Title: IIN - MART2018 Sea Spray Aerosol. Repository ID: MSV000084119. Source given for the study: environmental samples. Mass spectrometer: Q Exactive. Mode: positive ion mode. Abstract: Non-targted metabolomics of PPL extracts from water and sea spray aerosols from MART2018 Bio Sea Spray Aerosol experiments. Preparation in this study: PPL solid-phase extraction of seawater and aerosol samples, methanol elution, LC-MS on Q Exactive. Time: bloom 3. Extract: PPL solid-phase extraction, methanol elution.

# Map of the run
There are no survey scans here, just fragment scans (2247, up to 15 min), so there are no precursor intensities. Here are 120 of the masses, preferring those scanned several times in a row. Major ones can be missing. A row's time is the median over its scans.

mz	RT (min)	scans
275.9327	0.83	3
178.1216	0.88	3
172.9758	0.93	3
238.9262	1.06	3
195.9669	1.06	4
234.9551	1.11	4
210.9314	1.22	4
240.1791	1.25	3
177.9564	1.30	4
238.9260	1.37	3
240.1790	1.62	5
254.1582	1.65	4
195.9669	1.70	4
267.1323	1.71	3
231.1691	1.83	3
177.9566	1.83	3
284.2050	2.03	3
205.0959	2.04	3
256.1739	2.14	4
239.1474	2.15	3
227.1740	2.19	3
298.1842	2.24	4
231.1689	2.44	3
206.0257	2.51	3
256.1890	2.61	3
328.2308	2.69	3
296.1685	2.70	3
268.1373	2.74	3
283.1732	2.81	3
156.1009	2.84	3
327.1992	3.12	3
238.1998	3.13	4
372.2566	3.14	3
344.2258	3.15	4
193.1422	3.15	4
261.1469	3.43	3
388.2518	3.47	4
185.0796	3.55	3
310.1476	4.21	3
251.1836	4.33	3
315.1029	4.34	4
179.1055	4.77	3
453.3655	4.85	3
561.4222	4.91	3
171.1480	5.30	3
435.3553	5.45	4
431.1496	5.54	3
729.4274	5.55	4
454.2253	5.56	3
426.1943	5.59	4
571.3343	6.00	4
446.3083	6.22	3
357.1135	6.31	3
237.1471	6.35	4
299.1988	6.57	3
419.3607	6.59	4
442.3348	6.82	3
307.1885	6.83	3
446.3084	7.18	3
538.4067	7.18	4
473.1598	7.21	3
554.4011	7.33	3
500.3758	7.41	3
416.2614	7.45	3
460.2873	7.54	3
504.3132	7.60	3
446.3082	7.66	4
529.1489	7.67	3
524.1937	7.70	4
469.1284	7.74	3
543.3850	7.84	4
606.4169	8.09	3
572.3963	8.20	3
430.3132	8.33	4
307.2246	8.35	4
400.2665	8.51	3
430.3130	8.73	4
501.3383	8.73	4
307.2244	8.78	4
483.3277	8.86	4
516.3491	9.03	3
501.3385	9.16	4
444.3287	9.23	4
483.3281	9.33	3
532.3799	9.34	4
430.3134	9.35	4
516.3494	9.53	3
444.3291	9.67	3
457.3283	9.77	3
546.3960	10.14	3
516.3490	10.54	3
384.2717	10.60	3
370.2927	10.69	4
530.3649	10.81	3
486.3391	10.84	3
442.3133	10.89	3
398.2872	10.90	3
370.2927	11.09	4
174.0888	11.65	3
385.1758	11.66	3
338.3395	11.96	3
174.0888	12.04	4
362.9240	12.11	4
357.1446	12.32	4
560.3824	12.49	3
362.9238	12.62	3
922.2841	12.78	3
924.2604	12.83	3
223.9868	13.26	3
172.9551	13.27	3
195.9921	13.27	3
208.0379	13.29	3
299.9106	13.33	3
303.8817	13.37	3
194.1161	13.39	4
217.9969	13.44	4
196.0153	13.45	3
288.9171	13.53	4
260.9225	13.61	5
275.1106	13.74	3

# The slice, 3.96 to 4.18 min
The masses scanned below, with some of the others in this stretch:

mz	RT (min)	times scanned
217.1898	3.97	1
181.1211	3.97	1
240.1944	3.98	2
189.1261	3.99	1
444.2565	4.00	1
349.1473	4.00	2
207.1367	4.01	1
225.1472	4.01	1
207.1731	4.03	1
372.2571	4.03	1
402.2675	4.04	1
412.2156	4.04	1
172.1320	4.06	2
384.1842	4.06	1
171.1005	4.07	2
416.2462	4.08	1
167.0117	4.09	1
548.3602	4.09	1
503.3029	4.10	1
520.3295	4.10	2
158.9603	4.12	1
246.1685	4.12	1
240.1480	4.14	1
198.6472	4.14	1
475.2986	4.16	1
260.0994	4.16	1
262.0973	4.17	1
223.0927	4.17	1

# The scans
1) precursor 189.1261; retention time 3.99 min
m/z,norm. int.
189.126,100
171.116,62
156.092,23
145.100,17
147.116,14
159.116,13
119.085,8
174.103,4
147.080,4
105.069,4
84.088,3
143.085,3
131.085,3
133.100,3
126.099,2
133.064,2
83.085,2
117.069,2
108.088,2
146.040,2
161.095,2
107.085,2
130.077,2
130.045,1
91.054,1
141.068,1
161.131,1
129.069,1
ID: The ion is C13H17O+.
Peak assignments: m/z 105.069 C8H9+ loss of C5H8O | m/z 119.085 C9H11+ loss of C4H6O | m/z 131.085 C10H11+ loss of C3H6O | m/z 133.100 C10H13+ loss of C3H4O | m/z 143.085 C11H11+ loss of C2H6O | m/z 145.100 C11H13+ loss of C2H4O | m/z 147.080 C10H11O+ loss of C3H6 | m/z 147.116 C11H15+ loss of C2H2O | m/z 156.092 C12H12+• | m/z 159.116 C12H15+ loss of CH2O | m/z 171.116 C13H15+ loss of H2O | m/z 189.126 C13H17O+ precursor

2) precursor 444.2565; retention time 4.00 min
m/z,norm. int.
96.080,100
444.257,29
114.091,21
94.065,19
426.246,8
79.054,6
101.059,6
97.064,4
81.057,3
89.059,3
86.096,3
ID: Ion formula probably C22H38NO8+.
Peak assignments: m/z 79.054 C6H7+ | m/z 94.065 C6H8N+ | m/z 96.080 C6H10N+ | m/z 101.059 C5H9O2+ | m/z 114.091 C6H12NO+ | m/z 426.246 C22H36NO7+ loss of H2O | m/z 444.257 C22H38NO8+ precursor

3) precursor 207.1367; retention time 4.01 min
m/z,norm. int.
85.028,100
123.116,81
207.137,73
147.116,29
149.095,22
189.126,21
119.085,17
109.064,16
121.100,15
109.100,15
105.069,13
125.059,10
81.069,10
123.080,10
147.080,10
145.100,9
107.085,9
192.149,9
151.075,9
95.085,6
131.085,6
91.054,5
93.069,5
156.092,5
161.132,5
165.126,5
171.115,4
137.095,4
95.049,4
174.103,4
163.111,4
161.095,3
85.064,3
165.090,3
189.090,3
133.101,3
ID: The ion is C13H19O2+.
Peak assignments: m/z 81.069 C6H9+ | m/z 85.028 C4H5O2+ | m/z 91.054 C7H7+ | m/z 93.069 C7H9+ | m/z 95.085 C7H11+ | m/z 105.069 C8H9+ | m/z 107.085 C8H11+ | m/z 109.064 C7H9O+ loss of C6H10O | m/z 109.100 C8H13+ loss of C5H6O2 | m/z 119.085 C9H11+ loss of C4H8O2 | m/z 121.100 C9H13+ loss of C4H6O2 | m/z 123.080 C8H11O+ loss of C5H8O | m/z 123.116 C9H15+ loss of C4H4O2 | m/z 125.059 C7H9O2+ loss of C6H10 | m/z 131.085 C10H11+ loss of C3H8O2 | m/z 145.100 C11H13+ loss of C2H6O2 | m/z 147.080 C10H11O+ loss of C3H8O | m/z 147.116 C11H15+ loss of C2H4O2 | m/z 149.095 C10H13O+ loss of C3H6O | m/z 151.075 C9H11O2+ loss of C4H8 | m/z 161.132 C12H17+ loss of CH2O2 | m/z 165.126 C11H17O+ loss of C2H2O | m/z 171.115 C13H15+ loss of 2 H2O | m/z 189.126 C13H17O+ loss of H2O | m/z 207.137 C13H19O2+ precursor

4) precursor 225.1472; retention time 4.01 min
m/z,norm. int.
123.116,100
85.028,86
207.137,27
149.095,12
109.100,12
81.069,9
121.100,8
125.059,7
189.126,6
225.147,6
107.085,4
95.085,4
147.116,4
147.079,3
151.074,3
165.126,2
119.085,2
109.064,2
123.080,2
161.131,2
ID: The ion is C13H21O3+.
Peak assignments: m/z 81.069 C6H9+ | m/z 85.028 C4H5O2+ | m/z 107.085 C8H11+ | m/z 109.100 C8H13+ | m/z 121.100 C9H13+ | m/z 123.116 C9H15+ | m/z 125.059 C7H9O2+ | m/z 149.095 C10H13O+ loss of C3H8O2 | m/z 189.126 C13H17O+ loss of 2 H2O | m/z 207.137 C13H19O2+ loss of H2O | m/z 225.147 C13H21O3+ precursor

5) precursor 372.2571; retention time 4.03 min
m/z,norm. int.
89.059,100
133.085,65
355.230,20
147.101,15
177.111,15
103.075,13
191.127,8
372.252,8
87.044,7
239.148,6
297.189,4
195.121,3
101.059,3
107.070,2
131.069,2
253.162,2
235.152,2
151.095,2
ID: Ion C16H38NO8+, likely [M+NH4]+ of C16H34O8; structure open.
Peak assignments: m/z 87.044 C4H7O2+ | m/z 89.059 C4H9O2+ | m/z 103.075 C5H11O2+ | m/z 133.085 C6H13O3+ | m/z 147.101 C7H15O3+ | m/z 177.111 C8H17O4+ | m/z 191.127 C9H19O4+ | m/z 239.148 C10H23O6+ | m/z 297.189 C13H29O7+ loss of C3H9NO | m/z 355.230 C16H35O8+ loss of NH3
Structure candidates for C16H34O8 [M+NH4]+, most likely first: COCCOCCOCCOCCOCCOCCOCCOC 0.08 | CC(O)COC(C)COCCOCCOCCOCCOCCO (in silico) 0.06 | OCCCOCCOCCOCCOCCOCCOCCCO 0.04 | something else 0.82

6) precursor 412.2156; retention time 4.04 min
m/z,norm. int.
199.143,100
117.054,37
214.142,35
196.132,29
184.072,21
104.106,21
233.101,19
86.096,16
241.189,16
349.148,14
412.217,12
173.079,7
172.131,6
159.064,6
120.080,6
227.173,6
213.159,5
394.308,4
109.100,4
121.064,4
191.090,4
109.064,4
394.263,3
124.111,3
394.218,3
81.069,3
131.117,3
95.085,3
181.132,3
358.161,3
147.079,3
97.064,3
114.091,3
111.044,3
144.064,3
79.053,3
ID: By mass alone: 120.080 C8H10N+, 117.054 C5H9O3+, 104.106 C5H14NO+, 86.096 C5H12N+.

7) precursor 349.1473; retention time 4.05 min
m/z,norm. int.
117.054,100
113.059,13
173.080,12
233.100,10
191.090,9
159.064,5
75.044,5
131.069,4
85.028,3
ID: Ion formula probably C15H25O9+.
Peak assignments: m/z 75.044 C3H7O2+ | m/z 113.059 C6H9O2+ | m/z 117.054 C5H9O3+ | m/z 131.069 C6H11O3+ | m/z 159.064 C7H11O4+ | m/z 173.080 C8H13O4+ | m/z 191.090 C8H15O5+ | m/z 233.100 C10H17O6+

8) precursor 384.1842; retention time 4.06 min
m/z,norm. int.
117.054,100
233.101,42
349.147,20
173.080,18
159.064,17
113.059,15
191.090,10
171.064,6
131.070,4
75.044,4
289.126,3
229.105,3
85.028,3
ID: Ion C15H30NO10+, likely [M+NH4]+ of C15H26O10; structure open. Likely class: Glycerolipids.
Peak assignments: m/z 113.059 C6H9O2+ | m/z 117.054 C5H9O3+ | m/z 159.064 C7H11O4+ | m/z 171.064 C8H11O4+ | m/z 173.080 C8H13O4+ | m/z 191.090 C8H15O5+ | m/z 233.101 C10H17O6+ | m/z 349.147 C15H25O9+ loss of H2O + NH3
Structure candidates for C15H26O10 [M+NH4]+, most likely first: CC(=O)OCC(O)COCC(COCC(O)COC(C)=O)OC(C)=O 0.13 | something else 0.87

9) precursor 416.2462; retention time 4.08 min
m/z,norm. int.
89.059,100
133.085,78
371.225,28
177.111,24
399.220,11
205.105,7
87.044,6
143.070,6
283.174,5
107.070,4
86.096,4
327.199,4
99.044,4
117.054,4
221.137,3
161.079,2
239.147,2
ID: Ion C17H38NO10+, likely [M+NH4]+ of C17H34O10; structure open.
Peak assignments: m/z 87.044 C4H7O2+ | m/z 89.059 C4H9O2+ | m/z 107.070 C4H11O3+ | m/z 133.085 C6H13O3+ | m/z 143.070 C7H11O3+ | m/z 177.111 C8H17O4+ | m/z 205.105 C9H17O5+ | m/z 283.174 C12H27O7+ | m/z 371.225 C16H35O9+ loss of CH3NO | m/z 399.220 C17H35O10+ loss of NH3
Structure candidates for C17H34O10 [M+NH4]+, most likely first: O=COCCOCCOCCOCCOCCOCCOCCOCCO (in silico) 0.20 | something else 0.80

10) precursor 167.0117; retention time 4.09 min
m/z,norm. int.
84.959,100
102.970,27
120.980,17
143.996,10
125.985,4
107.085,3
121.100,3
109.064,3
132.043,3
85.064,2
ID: Reads as inorganic or metal-containing ion.

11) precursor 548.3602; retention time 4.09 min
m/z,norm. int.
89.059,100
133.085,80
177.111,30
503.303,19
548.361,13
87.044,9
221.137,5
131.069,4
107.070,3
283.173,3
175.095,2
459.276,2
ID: Ion C24H54NO12+, likely [M+NH4]+ of C24H50O12; structure open.
Peak assignments: m/z 87.044 C4H7O2+ | m/z 89.059 C4H9O2+ | m/z 131.069 C6H11O3+ | m/z 133.085 C6H13O3+ | m/z 177.111 C8H17O4+ | m/z 221.137 C10H21O5+ | m/z 503.303 C22H47O12+ loss of C2H7N | m/z 548.361 C24H54NO12+ precursor
Structure candidates for C24H50O12 [M+NH4]+, most likely first: CCOCCOCCOCCOCCOCCOCCOCCOCCOCCOCCOCCO (in silico) 0.13 | something else 0.87

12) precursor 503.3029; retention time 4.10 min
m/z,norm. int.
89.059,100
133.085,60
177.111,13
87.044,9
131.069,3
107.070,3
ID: C22H46O12, seen as [M+H]+. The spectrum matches undecaethylene glycol, OCCOCCOCCOCCOCCOCCOCCOCCOCCOCCOCCO (MSI level 2).
Peak assignments: m/z 87.044 C4H7O2+ | m/z 89.059 C4H9O2+ from *CCOCCO | m/z 107.070 C4H11O3+ from *OCCOCCO | m/z 131.069 C6H11O3+ | m/z 133.085 C6H13O3+ from *CCOCCOCCO | m/z 177.111 C8H17O4+ from *CCOCCOCCOCCO

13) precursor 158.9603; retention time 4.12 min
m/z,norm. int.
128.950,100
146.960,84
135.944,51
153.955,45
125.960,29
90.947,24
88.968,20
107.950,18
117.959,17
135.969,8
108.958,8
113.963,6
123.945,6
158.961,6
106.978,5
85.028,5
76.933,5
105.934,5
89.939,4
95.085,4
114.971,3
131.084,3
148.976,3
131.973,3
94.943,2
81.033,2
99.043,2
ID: Reads as inorganic or metal-containing ion.

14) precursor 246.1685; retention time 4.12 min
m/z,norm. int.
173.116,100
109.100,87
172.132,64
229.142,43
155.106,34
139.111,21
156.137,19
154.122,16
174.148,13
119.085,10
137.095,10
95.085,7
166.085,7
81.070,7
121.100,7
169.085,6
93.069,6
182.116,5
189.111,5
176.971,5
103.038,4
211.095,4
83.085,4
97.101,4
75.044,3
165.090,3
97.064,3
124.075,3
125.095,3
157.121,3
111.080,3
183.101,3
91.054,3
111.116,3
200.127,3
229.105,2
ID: The ion is C12H24NO4+.
Peak assignments: m/z 81.070 C6H9+ | m/z 83.085 C6H11+ | m/z 93.069 C7H9+ | m/z 95.085 C7H11+ | m/z 103.038 C4H7O3+ | m/z 109.100 C8H13+ | m/z 119.085 C9H11+ | m/z 121.100 C9H13+ | m/z 137.095 C9H13O+ | m/z 139.111 C9H15O+ | m/z 154.122 C9H16NO+ loss of C3H8O3 | m/z 155.106 C9H15O2+ loss of C3H9NO2 | m/z 156.137 C9H18NO+ loss of C3H6O3 | m/z 166.085 C9H12NO2+ | m/z 169.085 C9H13O3+ | m/z 172.132 C9H18NO2+ loss of C3H6O2 | m/z 173.116 C9H17O3+ loss of C3H7NO | m/z 174.148 C9H20NO2+ loss of C3H4O2 | m/z 182.116 C10H16NO2+ | m/z 189.111 C9H17O4+ loss of C3H7N | m/z 229.142 C12H21O4+ loss of NH3

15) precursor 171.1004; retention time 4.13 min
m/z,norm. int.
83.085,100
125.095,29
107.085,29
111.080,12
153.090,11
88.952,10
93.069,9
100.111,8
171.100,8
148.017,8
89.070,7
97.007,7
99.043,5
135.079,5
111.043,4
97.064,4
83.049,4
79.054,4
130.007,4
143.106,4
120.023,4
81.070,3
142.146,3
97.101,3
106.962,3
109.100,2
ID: The ion is C9H15O3+.
Peak assignments: m/z 79.054 C6H7+ loss of C3H8O3 | m/z 83.049 C5H7O+ loss of C4H8O2 | m/z 83.085 C6H11+ loss of C3H4O3 | m/z 93.069 C7H9+ loss of C2H6O3 | m/z 97.064 C6H9O+ loss of C3H6O2 | m/z 99.043 C5H7O2+ loss of C4H8O | m/z 107.085 C8H11+ loss of CH2O2 + H2O | m/z 111.043 C6H7O2+ loss of C3H8O | m/z 111.080 C7H11O+ loss of C2H4O2 | m/z 125.095 C8H13O+ loss of CH2O2 | m/z 135.079 C9H11O+ loss of 2 H2O | m/z 153.090 C9H13O2+ loss of H2O | m/z 171.100 C9H15O3+ precursor

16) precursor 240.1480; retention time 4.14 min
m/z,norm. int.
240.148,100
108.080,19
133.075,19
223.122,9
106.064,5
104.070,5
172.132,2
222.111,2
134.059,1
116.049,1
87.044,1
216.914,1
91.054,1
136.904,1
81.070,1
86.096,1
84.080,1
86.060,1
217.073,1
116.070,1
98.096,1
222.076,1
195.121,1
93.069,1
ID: Tentative: Ditolylguanidine (C15H17N3, [M+H]+), Cc1ccccc1NC(=N)Nc1ccccc1C, or a close isomer.
Peak assignments: m/z 106.064 C7H8N+ | m/z 108.080 C7H10N+ | m/z 116.049 C8H6N+ | m/z 133.075 C8H9N2+ | m/z 223.122 C15H15N2+ loss of NH3 | m/z 240.148 C15H18N3+ precursor

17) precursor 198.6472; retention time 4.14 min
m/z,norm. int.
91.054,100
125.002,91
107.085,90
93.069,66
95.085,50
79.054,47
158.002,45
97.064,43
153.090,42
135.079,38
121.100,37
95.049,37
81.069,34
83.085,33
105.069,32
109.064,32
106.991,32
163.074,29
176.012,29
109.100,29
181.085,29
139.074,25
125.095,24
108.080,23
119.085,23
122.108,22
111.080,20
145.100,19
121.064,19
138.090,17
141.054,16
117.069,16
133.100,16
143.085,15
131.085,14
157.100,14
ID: Not annotated.

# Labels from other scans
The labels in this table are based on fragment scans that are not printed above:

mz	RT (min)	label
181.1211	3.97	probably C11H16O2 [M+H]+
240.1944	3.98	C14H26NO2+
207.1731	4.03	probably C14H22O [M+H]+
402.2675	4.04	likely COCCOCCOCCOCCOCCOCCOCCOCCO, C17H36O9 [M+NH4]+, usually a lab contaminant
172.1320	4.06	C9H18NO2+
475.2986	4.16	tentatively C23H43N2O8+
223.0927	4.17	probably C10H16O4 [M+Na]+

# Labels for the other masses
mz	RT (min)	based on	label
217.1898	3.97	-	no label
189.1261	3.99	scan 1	C13H17O+
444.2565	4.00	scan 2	tentatively C22H38NO8+
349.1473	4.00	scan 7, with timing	probably [M+H-H2O]+ of the molecule that gives 384.1842 (C15H26O10)
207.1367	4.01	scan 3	C13H19O2+
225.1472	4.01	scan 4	C13H21O3+
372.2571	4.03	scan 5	probably C16H34O8 [M+NH4]+
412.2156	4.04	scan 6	no label
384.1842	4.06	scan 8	probably C15H26O10 [M+NH4]+
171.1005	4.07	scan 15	C9H15O3+
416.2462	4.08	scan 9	probably C17H34O10 [M+NH4]+
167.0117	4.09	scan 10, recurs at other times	probably an inorganic or metal-containing ion (perhaps background, or a peak's tail)
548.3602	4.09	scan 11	probably C24H50O12 [M+NH4]+, in a PEG-type series, so probably a contaminant
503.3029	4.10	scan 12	putatively undecaethylene glycol, C22H46O12 [M+H]+, usually a lab contaminant
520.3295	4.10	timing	probably [M+NH4]+ of the molecule that gives 503.3029 (putatively undecaethylene glycol), usually a lab contaminant
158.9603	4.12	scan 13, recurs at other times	probably an inorganic or metal-containing ion (perhaps background, or a peak's tail)
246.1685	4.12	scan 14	C12H24NO4+
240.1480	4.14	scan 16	tentatively Ditolylguanidine or an isomer, C15H17N3 [M+H]+, usually a lab contaminant
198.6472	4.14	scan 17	no label
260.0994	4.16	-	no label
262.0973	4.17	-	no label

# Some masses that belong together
- At 4.06 min, 2 masses probably come from one molecule, C15H26O10: 384.1842 [M+NH4]+ and 349.1473 [M+H-H2O]+.
- At 4.10 min, 2 masses probably come from one molecule, putatively undecaethylene glycol (C22H46O12), usually a lab contaminant: 503.3029 [M+H]+ and 520.3295 [M+NH4]+.